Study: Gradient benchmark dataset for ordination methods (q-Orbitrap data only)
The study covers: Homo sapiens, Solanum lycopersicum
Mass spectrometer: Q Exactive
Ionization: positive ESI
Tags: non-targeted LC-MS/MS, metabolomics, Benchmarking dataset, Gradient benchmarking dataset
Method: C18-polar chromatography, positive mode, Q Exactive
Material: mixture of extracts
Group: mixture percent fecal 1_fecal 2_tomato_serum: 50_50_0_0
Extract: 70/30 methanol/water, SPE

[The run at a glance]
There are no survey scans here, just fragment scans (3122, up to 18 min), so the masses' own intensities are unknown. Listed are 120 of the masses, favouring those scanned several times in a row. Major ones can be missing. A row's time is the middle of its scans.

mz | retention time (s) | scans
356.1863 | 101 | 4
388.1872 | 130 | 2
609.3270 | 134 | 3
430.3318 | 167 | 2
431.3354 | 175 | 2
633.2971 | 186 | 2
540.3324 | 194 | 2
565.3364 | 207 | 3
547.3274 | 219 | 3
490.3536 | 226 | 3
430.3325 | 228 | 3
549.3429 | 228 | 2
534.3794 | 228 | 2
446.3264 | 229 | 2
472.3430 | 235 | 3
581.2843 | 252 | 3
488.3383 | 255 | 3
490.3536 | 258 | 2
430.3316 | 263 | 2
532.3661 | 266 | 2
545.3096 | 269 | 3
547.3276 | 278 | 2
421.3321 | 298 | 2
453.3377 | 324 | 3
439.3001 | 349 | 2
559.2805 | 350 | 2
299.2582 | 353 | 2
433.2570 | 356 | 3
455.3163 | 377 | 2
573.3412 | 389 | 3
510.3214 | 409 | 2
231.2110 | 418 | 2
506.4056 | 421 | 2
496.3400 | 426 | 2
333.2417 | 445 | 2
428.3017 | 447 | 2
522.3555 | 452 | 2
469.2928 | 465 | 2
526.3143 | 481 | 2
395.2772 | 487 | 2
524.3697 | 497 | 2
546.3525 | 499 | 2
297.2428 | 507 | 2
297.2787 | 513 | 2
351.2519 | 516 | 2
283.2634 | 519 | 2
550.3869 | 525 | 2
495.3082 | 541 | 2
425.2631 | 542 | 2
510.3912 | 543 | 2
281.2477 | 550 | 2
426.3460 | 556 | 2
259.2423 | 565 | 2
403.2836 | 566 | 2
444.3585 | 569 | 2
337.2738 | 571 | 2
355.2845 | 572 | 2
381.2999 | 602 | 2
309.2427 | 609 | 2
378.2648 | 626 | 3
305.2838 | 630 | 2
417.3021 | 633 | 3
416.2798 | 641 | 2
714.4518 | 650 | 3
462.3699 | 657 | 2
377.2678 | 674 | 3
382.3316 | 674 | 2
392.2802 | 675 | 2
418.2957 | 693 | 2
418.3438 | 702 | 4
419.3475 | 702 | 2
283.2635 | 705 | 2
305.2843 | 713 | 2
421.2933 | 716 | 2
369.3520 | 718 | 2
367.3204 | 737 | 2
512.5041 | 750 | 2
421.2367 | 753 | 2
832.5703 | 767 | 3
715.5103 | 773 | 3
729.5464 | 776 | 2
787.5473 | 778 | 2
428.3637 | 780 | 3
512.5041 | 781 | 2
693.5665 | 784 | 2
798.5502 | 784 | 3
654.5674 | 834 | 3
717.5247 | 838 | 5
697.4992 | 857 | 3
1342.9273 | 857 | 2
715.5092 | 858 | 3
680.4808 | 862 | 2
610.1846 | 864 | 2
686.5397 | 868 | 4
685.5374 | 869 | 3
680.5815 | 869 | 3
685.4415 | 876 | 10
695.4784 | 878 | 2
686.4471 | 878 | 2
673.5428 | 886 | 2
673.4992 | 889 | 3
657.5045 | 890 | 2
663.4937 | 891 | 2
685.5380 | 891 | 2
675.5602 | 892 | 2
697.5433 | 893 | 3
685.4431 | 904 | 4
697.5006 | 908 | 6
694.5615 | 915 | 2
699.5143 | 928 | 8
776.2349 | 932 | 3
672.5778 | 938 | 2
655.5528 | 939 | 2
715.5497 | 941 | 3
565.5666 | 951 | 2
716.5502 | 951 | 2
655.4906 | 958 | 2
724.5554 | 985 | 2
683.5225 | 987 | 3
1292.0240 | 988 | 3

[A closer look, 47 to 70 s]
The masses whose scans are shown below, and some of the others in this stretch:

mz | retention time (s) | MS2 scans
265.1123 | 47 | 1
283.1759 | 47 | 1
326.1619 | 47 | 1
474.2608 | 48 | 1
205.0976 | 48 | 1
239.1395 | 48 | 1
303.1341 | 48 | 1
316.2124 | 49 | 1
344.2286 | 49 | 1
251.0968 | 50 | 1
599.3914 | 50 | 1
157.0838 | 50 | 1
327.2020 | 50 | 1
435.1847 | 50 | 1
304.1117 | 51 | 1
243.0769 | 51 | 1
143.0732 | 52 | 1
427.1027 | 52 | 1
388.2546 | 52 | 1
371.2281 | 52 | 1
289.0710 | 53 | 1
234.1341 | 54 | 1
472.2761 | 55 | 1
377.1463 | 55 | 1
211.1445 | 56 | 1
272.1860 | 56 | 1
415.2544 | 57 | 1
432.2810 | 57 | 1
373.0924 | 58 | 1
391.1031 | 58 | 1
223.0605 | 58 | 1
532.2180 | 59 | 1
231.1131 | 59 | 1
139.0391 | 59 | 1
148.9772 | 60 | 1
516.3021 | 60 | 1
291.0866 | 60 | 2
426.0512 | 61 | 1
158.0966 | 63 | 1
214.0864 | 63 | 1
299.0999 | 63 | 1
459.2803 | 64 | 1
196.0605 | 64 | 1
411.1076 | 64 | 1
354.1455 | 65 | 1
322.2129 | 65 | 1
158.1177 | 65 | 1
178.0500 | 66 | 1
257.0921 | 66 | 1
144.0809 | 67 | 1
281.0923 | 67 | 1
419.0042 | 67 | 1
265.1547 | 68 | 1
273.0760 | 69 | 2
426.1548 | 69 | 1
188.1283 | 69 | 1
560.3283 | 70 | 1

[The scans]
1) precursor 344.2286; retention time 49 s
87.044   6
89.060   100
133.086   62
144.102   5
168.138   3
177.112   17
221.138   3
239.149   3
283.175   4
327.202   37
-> Best structure, with high confidence: heptaethylene glycol, OCCOCCOCCOCCOCCOCCOCCO (C14H30O8, [M+NH4]+). (p = 0.95). Likely class: Organooxygen compounds.
Peaks:
327.202: C14H31O8+ loss of NH3
283.175: C12H27O7+ loss of C2H7NO
177.112: C8H17O4+
133.086: C6H13O3+
89.060: C4H9O2+
87.044: C4H7O2+
Structure candidates for C14H30O8 [M+NH4]+, most likely first:
heptaethylene glycol, OCCOCCOCCOCCOCCOCCOCCO 0.95
none of these 0.05

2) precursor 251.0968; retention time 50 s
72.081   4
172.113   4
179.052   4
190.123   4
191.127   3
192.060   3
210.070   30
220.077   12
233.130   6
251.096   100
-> Low-mass fragments fit 72.081 C4H10N+. Candidate ion formulas, none certain: C11H15N4OS+ 0.21. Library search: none.

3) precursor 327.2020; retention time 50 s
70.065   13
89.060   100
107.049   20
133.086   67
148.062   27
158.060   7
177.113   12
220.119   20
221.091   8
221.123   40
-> Appears at about the same time as scan 1, and the two masses fit one molecule, C14H30O8, as [M+NH4]+ there and [M+H]+ here. From this scan alone: Low-mass fragments fit 148.062 C6H6N5+, 133.086 C6H13O3+, 107.049 C7H7O+, 89.060 C4H9O2+, 70.065 C4H8N+. Possible markers: 133.086 (polyethylene glycol unit), 89.060 (polyethylene glycol unit). No formula scored well. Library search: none.

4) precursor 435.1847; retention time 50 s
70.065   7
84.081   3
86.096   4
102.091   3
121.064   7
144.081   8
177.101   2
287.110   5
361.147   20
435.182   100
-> Low-mass fragments fit 144.081 C10H10N+, 86.096 C5H12N+, 84.081 C5H10N+, 70.065 C4H8N+. Possible markers: 86.096 (leucine or isoleucine immonium), 84.081 (lysine or pipecolate immonium), 70.065 (proline immonium). No formula scored well. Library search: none.

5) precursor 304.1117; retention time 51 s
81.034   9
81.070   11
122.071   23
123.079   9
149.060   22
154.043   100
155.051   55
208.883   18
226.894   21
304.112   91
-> Candidate ion formulas, none certain: C15H18N3O2S+ 0.85. The first would be C15H17N3O2S as [M+H]+. If C15H18N3O2S+: fragment formulas: 154.043 C6H8N3S+, 149.060 C9H9O2+, 122.071 C6H8N3+, 81.070 C6H9+, 81.034 C5H5O+. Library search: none.

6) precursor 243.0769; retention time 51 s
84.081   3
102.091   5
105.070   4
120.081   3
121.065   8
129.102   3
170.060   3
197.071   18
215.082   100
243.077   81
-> Ion C13H11N2O3+, likely [M+H]+ of C13H10N2O3; structure open. (p = 0.95).
Peaks:
243.077: C13H11N2O3+ (precursor)
215.082: C12H11N2O2+ loss of CO
197.071: C12H9N2O+ loss of CH2O2

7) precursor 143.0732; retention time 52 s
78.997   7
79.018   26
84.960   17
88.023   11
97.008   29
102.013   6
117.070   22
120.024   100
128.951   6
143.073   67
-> No formula scored well. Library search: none.

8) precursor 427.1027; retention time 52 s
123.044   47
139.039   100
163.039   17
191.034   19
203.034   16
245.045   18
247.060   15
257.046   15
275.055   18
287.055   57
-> Composition C22H19O9+; not identified further. (p = 1.00).
Peaks:
287.055: C15H11O6+
275.055: C14H11O6+
247.060: C13H11O5+
245.045: C13H9O5+
203.034: C11H7O4+
191.034: C10H7O4+
163.039: C9H7O3+
139.039: C7H7O3+
123.044: C7H7O2+

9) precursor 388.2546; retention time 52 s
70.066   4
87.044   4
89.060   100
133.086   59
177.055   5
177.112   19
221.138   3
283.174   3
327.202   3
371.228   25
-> Best structure, with high confidence: Octaethylene glycol, OCCOCCOCCOCCOCCOCCOCCOCCO (C16H34O9, [M+NH4]+). (p = 0.90).
Peaks:
371.228: C16H35O9+ loss of NH3
177.112: C8H17O4+
177.055: C10H9O3+
133.086: C6H13O3+
89.060: C4H9O2+
87.044: C4H7O2+
Structure candidates for C16H34O9 [M+NH4]+, most likely first:
Octaethylene glycol, OCCOCCOCCOCCOCCOCCOCCOCCO 0.90
none of these 0.10

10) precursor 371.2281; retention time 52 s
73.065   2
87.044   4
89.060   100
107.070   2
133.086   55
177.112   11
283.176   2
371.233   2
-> Elutes with scan 9, and the two masses fit one molecule, C16H34O9, as [M+NH4]+ there and [M+H]+ here. That would make the ion C16H35O9+.
Peaks:
177.112: C8H17O4+
133.086: C6H13O3+
89.060: C4H9O2+

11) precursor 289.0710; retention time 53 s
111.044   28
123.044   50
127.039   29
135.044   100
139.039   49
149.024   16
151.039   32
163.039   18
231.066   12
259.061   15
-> Ion C15H13O6+, likely [M+H]+ of C15H12O6; structure open. (p = 0.96).
Peaks:
259.061: C14H11O5+ loss of CH2O
231.066: C13H11O4+ loss of C2H2O2
163.039: C9H7O3+
151.039: C8H7O3+
149.024: C8H5O3+
139.039: C7H7O3+
135.044: C8H7O2+
127.039: C6H7O3+
123.044: C7H7O2+
111.044: C6H7O2+
Structure candidates for C15H12O6 [M+H]+, most likely first:
2-(3,4-dihydroxyphenyl)-2H-chromene-3,5,7-triol, OC1=Cc2c(O)cc(O)cc2OC1c1ccc(O)c(O)c1 0.12
Oc1ccc2c(c1)OC1c3c(O)cc(O)cc3OC2C1O 0.06
2-(2,6-dihydroxyphenyl)-5,7-dihydroxy-4H-chromen-3-one, O=C1Cc2c(O)cc(O)cc2OC1c1c(O)cccc1O 0.05
none of these 0.77

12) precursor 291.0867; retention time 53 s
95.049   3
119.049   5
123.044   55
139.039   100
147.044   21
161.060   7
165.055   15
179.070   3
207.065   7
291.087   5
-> [M+H]+, C15H14O6, Oc1cc(O)c2c(c1)OC(c1ccc(O)c(O)c1)C(O)C2, epicatechin [level 2] Alternative with the same formula: 3`,4,4`,5,7-Pentahydroxyflavan (Oc1cc(O)c2c(c1)OC(c1ccc(O)c(O)c1)CC2O). Belongs to Flavonoids.
Peaks:
291.087: C15H15O6+ (precursor)
207.065: C11H11O4+ loss of C4H4O2
179.070: C10H11O3+
165.055: C9H9O3+
161.060: C10H9O2+
147.044: C9H7O2+
139.039: C7H7O3+
123.044: C7H7O2+
119.049: C8H7O+
95.049: C6H7O+

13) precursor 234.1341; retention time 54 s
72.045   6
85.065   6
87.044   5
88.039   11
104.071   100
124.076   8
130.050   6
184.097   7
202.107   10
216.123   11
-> Tentatively Methyl pantothenate, COC(=O)CCNC(=O)C(O)C(C)(C)CO (C10H19NO5, [M+H]+). (p = 0.65). Likely class: Carboxylic acids and derivatives.
Peaks:
216.123: C10H18NO4+ loss of H2O
202.107: C9H16NO4+ loss of CH4O
184.097: C9H14NO3+
130.050: C5H8NO3+
124.076: C7H10NO+
104.071: C4H10NO2+
88.039: C3H6NO2+
87.044: C4H7O2+
85.065: C5H9O+
72.045: C3H6NO+
Structure candidates for C10H19NO5 [M+H]+, most likely first:
Methyl pantothenate, COC(=O)CCNC(=O)C(O)C(C)(C)CO 0.65
none of these 0.35

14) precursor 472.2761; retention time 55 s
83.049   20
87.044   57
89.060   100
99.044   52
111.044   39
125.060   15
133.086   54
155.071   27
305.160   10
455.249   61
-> Ion C20H42NO11+, likely [M+NH4]+ of C20H38O11; structure open. (p = 0.96).
Peaks:
455.249: C20H39O11+ loss of NH3
155.071: C8H11O3+
133.086: C6H13O3+
125.060: C7H9O2+
111.044: C6H7O2+
99.044: C5H7O2+
89.060: C4H9O2+
87.044: C4H7O2+
83.049: C5H7O+
Structure candidates for C20H38O11 [M+NH4]+, most likely first:
OCCOCCOCCOCCOC1COC2C(OCCOCCOCCO)COC12 (in silico) 0.12
OCCOCCOCCOCCOC=COC=COCCOCCOCCOCCO (in silico) 0.03
none of these 0.85

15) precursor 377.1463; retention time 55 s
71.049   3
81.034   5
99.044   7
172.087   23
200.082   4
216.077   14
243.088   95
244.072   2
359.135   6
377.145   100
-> Level 2: Riboflavin | C17H20N4O6 | [M+H]+ | Cc1cc2nc3c(=O)[nH]c(=O)nc-3n(CC(O)C(O)C(O)CO)c2cc1C.
Peaks:
377.145: C17H21N4O6+ (precursor)
359.135: C17H19N4O5+ loss of H2O
244.072: C12H10N3O3+
243.088: C12H11N4O2+
216.077: C11H10N3O2+
200.082: C11H10N3O+
172.087: C10H10N3+
99.044: C5H7O2+
81.034: C5H5O+
71.049: C4H7O+

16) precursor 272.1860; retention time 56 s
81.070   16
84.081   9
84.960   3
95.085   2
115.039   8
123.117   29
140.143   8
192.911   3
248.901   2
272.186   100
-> Tentatively COC(=O)CCC(=O)OC1CC(C)(C)NC(C)(C)C1 or a related isomer (C14H25NO4, [M+H]+). (p = 0.50).
Peaks:
272.186: C14H26NO4+ (precursor)
140.143: C9H18N+
123.117: C9H15+
115.039: C5H7O3+
95.085: C7H11+
84.081: C5H10N+
81.070: C6H9+
Structure candidates for C14H25NO4 [M+H]+, most likely first:
COC(=O)CCC(=O)OC1CC(C)(C)NC(C)(C)C1 0.38
CC1(C)CC(OC(=O)CCCC(=O)O)CC(C)(C)N1 0.37
none of these 0.25

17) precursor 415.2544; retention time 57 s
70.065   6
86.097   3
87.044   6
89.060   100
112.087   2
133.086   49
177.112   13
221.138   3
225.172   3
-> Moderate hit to Nonaethylene glycol, C(COCCOCCOCCOCCOCCOCCOCCO)OCCO; C18H38O10 as [M+H]+. The formula is firmer than the structure.
Peaks:
221.138: C10H21O5+
177.112: C8H17O4+
133.086: C6H13O3+
89.060: C4H9O2+
87.044: C4H7O2+

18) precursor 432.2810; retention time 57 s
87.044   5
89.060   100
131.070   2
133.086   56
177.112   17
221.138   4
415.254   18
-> Elutes with scan 17, and the two masses fit one molecule, C18H38O10, as [M+H]+ there and [M+NH4]+ here. [M+NH4]+ of C18H38O10, probably Nonaethylene glycol, OCCOCCOCCOCCOCCOCCOCCOCCOCCO. (p = 0.88). Likely class: Organooxygen compounds.
Peaks:
415.254: C18H39O10+ loss of NH3
177.112: C8H17O4+
133.086: C6H13O3+
89.060: C4H9O2+
87.044: C4H7O2+
Structure candidates for C18H38O10 [M+NH4]+, most likely first:
Nonaethylene glycol, OCCOCCOCCOCCOCCOCCOCCOCCOCCO 0.88
none of these 0.12

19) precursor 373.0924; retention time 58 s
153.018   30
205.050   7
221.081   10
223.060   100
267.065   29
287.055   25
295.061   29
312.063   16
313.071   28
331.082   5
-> Composition C19H17O8+; not identified further. This ion alone may not settle the call. (p = 0.95).
Peaks:
331.082: C17H15O7+ loss of C2H2O
313.071: C17H13O6+ loss of C2H4O2
312.063: C17H12O6+•
295.061: C17H11O5+ loss of C2H6O3
287.055: C15H11O6+ loss of C4H6O2
267.065: C16H11O4+
223.060: C11H11O5+
221.081: C12H13O4+
205.050: C11H9O4+
153.018: C7H5O4+

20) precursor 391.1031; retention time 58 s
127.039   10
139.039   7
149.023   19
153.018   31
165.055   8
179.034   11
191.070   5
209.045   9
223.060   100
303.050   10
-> Composition C19H19O9+; not identified further. (p = 0.99).
Peaks:
303.050: C15H11O7+ loss of C4H8O2
223.060: C11H11O5+
209.045: C10H9O5+
191.070: C11H11O3+
179.034: C9H7O4+
165.055: C9H9O3+
153.018: C7H5O4+
149.023: C8H5O3+
139.039: C7H7O3+
127.039: C6H7O3+

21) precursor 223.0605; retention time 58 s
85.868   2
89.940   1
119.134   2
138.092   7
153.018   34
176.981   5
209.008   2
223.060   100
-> Candidate ion formulas, none certain: C11H11O5+ 0.26. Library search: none.

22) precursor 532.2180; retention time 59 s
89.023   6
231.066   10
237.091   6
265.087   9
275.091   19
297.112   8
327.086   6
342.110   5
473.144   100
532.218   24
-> Precursor loses C3H9N to 473.144. Low-mass fragments fit 89.023 C3H5O3+. No formula scored well. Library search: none.

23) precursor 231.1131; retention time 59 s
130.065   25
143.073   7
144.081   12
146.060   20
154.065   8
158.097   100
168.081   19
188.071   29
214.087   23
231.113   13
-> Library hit: Tetrahydroharman-3-carboxylic acid; C13H14N2O2; [M+H]+; CC1NC(C(=O)O)Cc2c1[nH]c1ccccc21.
Peaks:
231.113: C13H15N2O2+ (precursor)
214.087: C13H12NO2+ loss of NH3
188.071: C11H10NO2+ loss of C2H5N
168.081: C12H10N+ loss of CH5NO2
158.097: C11H12N+ loss of C2H3NO2
154.065: C11H8N+ loss of C2H7NO2
146.060: C9H8NO+ loss of C4H7NO
144.081: C10H10N+ loss of C3H5NO2
130.065: C9H8N+ indolylmethyl (quinolinium)

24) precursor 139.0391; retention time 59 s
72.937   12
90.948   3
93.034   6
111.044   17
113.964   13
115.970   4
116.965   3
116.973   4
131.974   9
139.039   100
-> Ion C7H7O3+, likely [M+H]+ of C7H6O3; structure open.

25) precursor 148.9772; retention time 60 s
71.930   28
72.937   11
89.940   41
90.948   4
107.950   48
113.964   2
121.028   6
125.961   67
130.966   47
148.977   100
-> Likely inorganic or metal-containing ion. (p = 0.80)

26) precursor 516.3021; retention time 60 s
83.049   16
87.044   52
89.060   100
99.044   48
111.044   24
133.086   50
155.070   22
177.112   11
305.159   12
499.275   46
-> Ion formula probably C22H46NO12+. (p = 0.69).
Peaks:
499.275: C22H43O12+ loss of NH3
177.112: C8H17O4+
155.070: C8H11O3+
133.086: C6H13O3+
111.044: C6H7O2+
99.044: C5H7O2+
89.060: C4H9O2+
87.044: C4H7O2+
83.049: C5H7O+
Structure candidates for C22H42O12 [M+NH4]+, most likely first:
OCCOCCOCCOCCOC1COC2C(OCCOCCOCCOCCO)COC12 0.28
O=C(CCCCC(=O)OCCOCCOCCOCCO)OCCOCCOCCOCCO 0.06
OCCOCCOCCOCCOCCOC1COC2C(OCCOCCOCCO)COC12 (in silico) 0.03
none of these 0.63

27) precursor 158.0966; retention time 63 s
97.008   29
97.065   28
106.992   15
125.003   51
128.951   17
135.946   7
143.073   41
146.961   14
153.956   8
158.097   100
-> Composition C11H12N+; not identified further. Possibly formed in the source.

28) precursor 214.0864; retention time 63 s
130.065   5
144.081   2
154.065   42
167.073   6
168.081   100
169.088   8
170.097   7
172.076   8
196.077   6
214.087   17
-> Appears at about the same time as scan 23, and the two masses fit one molecule, C13H14N2O2, as [M+H]+ there and [M+H-NH3]+ here. That would make the ion C13H12NO2+.
Peaks:
214.087: C13H12NO2+ (precursor)
196.077: C13H10NO+ loss of H2O
172.076: C11H10NO+ loss of C2H2O
170.097: C12H12N+ loss of CO2
168.081: C12H10N+ loss of CH2O2
154.065: C11H8N+ loss of C2H4O2
130.065: C9H8N+ loss of C4H4O2

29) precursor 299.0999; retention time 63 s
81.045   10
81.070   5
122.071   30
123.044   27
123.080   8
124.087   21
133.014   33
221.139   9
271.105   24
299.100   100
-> Precursor loses CO to 271.105. Low-mass fragments fit 124.087 C6H10N3+, 123.044 C7H7O2+, 122.071 C6H8N3+, 81.070 C6H9+, 81.045 C4H5N2+. No formula scored well. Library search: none.

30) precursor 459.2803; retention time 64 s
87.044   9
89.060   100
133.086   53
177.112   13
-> Best structure, with high confidence: decaethylene glycol, OCCOCCOCCOCCOCCOCCOCCOCCOCCOCCO (C20H42O11, [M+H]+). (p = 0.92). Likely class: Organooxygen compounds.
Peaks:
177.112: C8H17O4+
133.086: C6H13O3+
89.060: C4H9O2+
87.044: C4H7O2+
Structure candidates for C20H42O11 [M+H]+, most likely first:
decaethylene glycol, OCCOCCOCCOCCOCCOCCOCCOCCOCCOCCO 0.92
none of these 0.08

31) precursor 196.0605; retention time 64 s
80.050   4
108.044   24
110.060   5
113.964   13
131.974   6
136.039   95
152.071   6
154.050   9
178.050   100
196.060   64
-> Ion C9H10NO4+, likely [M+H]+ of C9H9NO4; structure open. (p = 0.96).
Peaks:
196.060: C9H10NO4+ (precursor)
178.050: C9H8NO3+ loss of H2O
154.050: C7H8NO3+ loss of C2H2O
152.071: C8H10NO2+ loss of CO2
136.039: C7H6NO2+ loss of C2H4O2
110.060: C6H8NO+ loss of C3H2O3
108.044: C6H6NO+ loss of C3H4O3
80.050: C5H6N+

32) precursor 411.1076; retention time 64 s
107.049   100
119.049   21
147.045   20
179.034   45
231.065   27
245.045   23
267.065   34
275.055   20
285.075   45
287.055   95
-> Composition C22H19O8+; not identified further. (p = 0.98).
Peaks:
287.055: C15H11O6+
285.075: C16H13O5+
275.055: C14H11O6+
267.065: C16H11O4+
245.045: C13H9O5+
231.065: C13H11O4+
179.034: C9H7O4+
147.045: C9H7O2+
119.049: C8H7O+
107.049: C7H7O+

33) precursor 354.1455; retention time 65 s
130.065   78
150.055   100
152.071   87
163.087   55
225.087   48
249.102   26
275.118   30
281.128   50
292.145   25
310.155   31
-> Ion C19H20N3O4+, likely [M+H]+ of C19H19N3O4; structure open. (p = 0.87).
Peaks:
310.155: C18H20N3O2+ loss of CO2
292.145: C18H18N3O+ loss of CH2O3
281.128: C17H17N2O2+ loss of C2H3NO2
275.118: C18H15N2O+ loss of CH5NO3
249.102: C16H13N2O+
225.087: C10H13N2O4+
163.087: C9H11N2O+
152.071: C8H10NO2+
150.055: C8H8NO2+
130.065: C9H8N+
Structure candidates for C19H19N3O4 [M+H]+, most likely first:
Cc1ncc(CO)c(C2NC(C(=O)O)Cc3c2[nH]c2ccccc32)c1O 0.46
Cc1ncc(CO)c(C=NC(Cc2c[nH]c3ccccc23)C(=O)O)c1O 0.09
O=C(O)C1=CC(=CC=NC(Cc2c[nH]c3ccccc23)C(=O)O)CCN1 0.03
none of these 0.42

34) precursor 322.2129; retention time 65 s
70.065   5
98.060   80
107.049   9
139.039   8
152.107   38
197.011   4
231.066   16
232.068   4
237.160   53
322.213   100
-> Ion formula probably C17H28N3O3+. (p = 0.78).
Peaks:
322.213: C17H28N3O3+ (precursor)
237.160: C13H21N2O2+ loss of C4H7NO
152.107: C9H14NO+
139.039: C7H7O3+
107.049: C7H7O+
98.060: C5H8NO+
70.065: C4H8N+

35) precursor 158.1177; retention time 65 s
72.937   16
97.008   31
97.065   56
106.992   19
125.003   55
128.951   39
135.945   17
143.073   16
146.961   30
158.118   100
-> Composition C8H16NO2+; not identified further. Much of the strong signal is not assigned to this ion.

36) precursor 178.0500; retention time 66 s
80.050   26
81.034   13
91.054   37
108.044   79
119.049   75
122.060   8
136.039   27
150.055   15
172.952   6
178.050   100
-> Elutes with scan 31, and the two masses fit one molecule, C9H9NO4, as [M+H]+ there and [M+H-H2O]+ here. Tentatively N-Acetyl Mesalazine, CC(=O)Nc1ccc(O)c(C(=O)O)c1 (C9H9NO4, [M+H-H2O]+). (p = 0.63).
Peaks:
178.050: C9H8NO3+ (precursor)
150.055: C8H8NO2+ loss of CO
136.039: C7H6NO2+ loss of C2H2O
122.060: C7H8NO+ loss of C2O2
119.049: C8H7O+ loss of CHNO2
108.044: C6H6NO+ loss of C3H2O2
91.054: C7H7+ loss of C2HNO3
81.034: C5H5O+ loss of C4H3NO2
80.050: C5H6N+ loss of C4H2O3
Structure candidates, most likely first:
N-Acetyl Mesalazine, CC(=O)Nc1ccc(O)c(C(=O)O)c1 as [M+H-H2O]+ 0.63
4-(furan-2-ylmethylidene)-2-methyl-1,3-oxazol-5-one, CC1=NC(=Cc2ccco2)C(=O)O1 as [M+H]+ 0.03
none of these 0.34

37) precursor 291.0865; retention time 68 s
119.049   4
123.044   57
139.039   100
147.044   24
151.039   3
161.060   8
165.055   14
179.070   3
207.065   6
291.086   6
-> C15H14O6, seen as [M+H]+. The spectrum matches epicatechin, Oc1cc(O)c2c(c1)OC(c1ccc(O)c(O)c1)C(O)C2 (MSI level 2). The isomer 3`,4,4`,5,7-Pentahydroxyflavan (Oc1cc(O)c2c(c1)OC(c1ccc(O)c(O)c1)CC2O) fits about as well. Class: Flavonoids.
Peaks:
291.086: C15H15O6+ (precursor)
207.065: C11H11O4+ loss of C4H4O2
179.070: C10H11O3+
165.055: C9H9O3+
161.060: C10H9O2+
151.039: C8H7O3+
147.044: C9H7O2+
139.039: C7H7O3+
123.044: C7H7O2+
119.049: C8H7O+

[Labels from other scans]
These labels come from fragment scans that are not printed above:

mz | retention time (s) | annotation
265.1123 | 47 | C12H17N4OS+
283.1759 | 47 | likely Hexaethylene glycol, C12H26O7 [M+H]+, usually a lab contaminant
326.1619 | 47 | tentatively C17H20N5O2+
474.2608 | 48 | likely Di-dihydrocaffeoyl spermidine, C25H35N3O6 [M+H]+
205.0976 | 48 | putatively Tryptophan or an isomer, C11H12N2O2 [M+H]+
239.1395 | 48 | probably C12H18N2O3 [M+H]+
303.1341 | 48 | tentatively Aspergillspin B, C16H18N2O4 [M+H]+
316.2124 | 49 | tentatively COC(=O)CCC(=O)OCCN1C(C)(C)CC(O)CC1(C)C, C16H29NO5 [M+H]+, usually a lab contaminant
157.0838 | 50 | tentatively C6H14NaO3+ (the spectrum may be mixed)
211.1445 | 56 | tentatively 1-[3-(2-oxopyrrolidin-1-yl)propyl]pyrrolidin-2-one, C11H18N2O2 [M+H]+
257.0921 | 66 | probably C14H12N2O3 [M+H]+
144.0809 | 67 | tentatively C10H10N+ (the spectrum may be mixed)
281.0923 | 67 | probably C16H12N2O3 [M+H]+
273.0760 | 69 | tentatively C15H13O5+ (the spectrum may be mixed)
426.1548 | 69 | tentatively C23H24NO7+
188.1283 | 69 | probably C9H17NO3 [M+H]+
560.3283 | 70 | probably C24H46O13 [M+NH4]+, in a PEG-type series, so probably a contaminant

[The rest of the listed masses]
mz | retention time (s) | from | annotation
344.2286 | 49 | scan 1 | heptaethylene glycol, C14H30O8 [M+NH4]+, usually a lab contaminant
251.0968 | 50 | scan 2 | no label
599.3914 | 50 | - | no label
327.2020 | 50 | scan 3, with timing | probably [M+H]+ of the molecule that gives 344.2286 (heptaethylene glycol), usually a lab contaminant
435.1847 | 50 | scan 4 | no label
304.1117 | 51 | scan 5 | no label
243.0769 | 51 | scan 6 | probably C13H10N2O3 [M+H]+
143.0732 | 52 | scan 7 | no label
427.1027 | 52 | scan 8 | C22H19O9+
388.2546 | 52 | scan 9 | Octaethylene glycol, C16H34O9 [M+NH4]+, usually a lab contaminant
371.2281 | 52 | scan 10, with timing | probably [M+H]+ of the molecule that gives 388.2546 (Octaethylene glycol), usually a lab contaminant
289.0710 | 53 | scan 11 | probably C15H12O6 [M+H]+
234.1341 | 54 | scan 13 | tentatively Methyl pantothenate, C10H19NO5 [M+H]+
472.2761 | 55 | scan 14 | probably C20H38O11 [M+NH4]+, in a PEG-type series, so probably a contaminant
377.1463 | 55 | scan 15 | putatively Riboflavin, C17H20N4O6 [M+H]+
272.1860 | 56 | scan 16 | tentatively COC(=O)CCC(=O)OC1CC(C)(C)NC(C)(C)C1 or an isomer, C14H25NO4 [M+H]+, usually a lab contaminant
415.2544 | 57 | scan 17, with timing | probably [M+H]+ of the molecule that gives 432.2810 (likely Nonaethylene glycol), usually a lab contaminant
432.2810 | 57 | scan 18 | likely Nonaethylene glycol, C18H38O10 [M+NH4]+, usually a lab contaminant
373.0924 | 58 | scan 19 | probably C19H17O8+
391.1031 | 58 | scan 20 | C19H19O9+
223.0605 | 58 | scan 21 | no label
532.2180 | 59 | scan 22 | no label
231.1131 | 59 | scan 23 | putatively Tetrahydroharman-3-carboxylic acid, C13H14N2O2 [M+H]+
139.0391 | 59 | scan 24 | probably C7H6O3 [M+H]+
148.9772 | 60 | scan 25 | probably an inorganic or metal-containing ion
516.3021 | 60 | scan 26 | tentatively C22H46NO12+, in a PEG-type series, so probably a contaminant
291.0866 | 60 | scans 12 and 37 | putatively epicatechin or an isomer, C15H14O6 [M+H]+
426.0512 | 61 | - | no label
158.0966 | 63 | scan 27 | probably C11H12N+
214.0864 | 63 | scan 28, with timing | probably [M+H-NH3]+ of the molecule that gives 231.1131 (putatively Tetrahydroharman-3-carboxylic acid)
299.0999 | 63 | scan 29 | no label
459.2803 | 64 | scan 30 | decaethylene glycol, C20H42O11 [M+H]+, usually a lab contaminant
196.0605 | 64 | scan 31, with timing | probably [M+H]+ of the molecule that gives 178.0500 (tentatively N-Acetyl Mesalazine)
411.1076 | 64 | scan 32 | C22H19O8+
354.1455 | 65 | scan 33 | probably C19H19N3O4 [M+H]+
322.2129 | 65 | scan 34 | tentatively C17H28N3O3+
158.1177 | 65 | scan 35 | probably C8H16NO2+ (the spectrum may be mixed)
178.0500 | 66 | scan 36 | tentatively N-Acetyl Mesalazine, C9H9NO4 [M+H-H2O]+
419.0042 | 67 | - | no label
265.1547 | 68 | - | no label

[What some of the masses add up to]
- At 49 s, 2 masses probably come from one molecule, heptaethylene glycol (C14H30O8), usually a lab contaminant: 344.2286 [M+NH4]+ and 327.2020 [M+H]+.
- At 52 s, 2 masses probably come from one molecule, Octaethylene glycol (C16H34O9), usually a lab contaminant: 388.2546 [M+NH4]+ and 371.2281 [M+H]+.
- At 57 s, 2 masses probably come from one molecule, likely Nonaethylene glycol (C18H38O10), usually a lab contaminant: 432.2810 [M+NH4]+ and 415.2544 [M+H]+.
- At 59 s, 2 masses probably come from one molecule, putatively Tetrahydroharman-3-carboxylic acid (C13H14N2O2): 231.1131 [M+H]+ and 214.0864 [M+H-NH3]+.
- At 66 s, 2 masses probably come from one molecule, tentatively N-Acetyl Mesalazine (C9H9NO4): 178.0500 [M+H-H2O]+ and 196.0605 [M+H]+.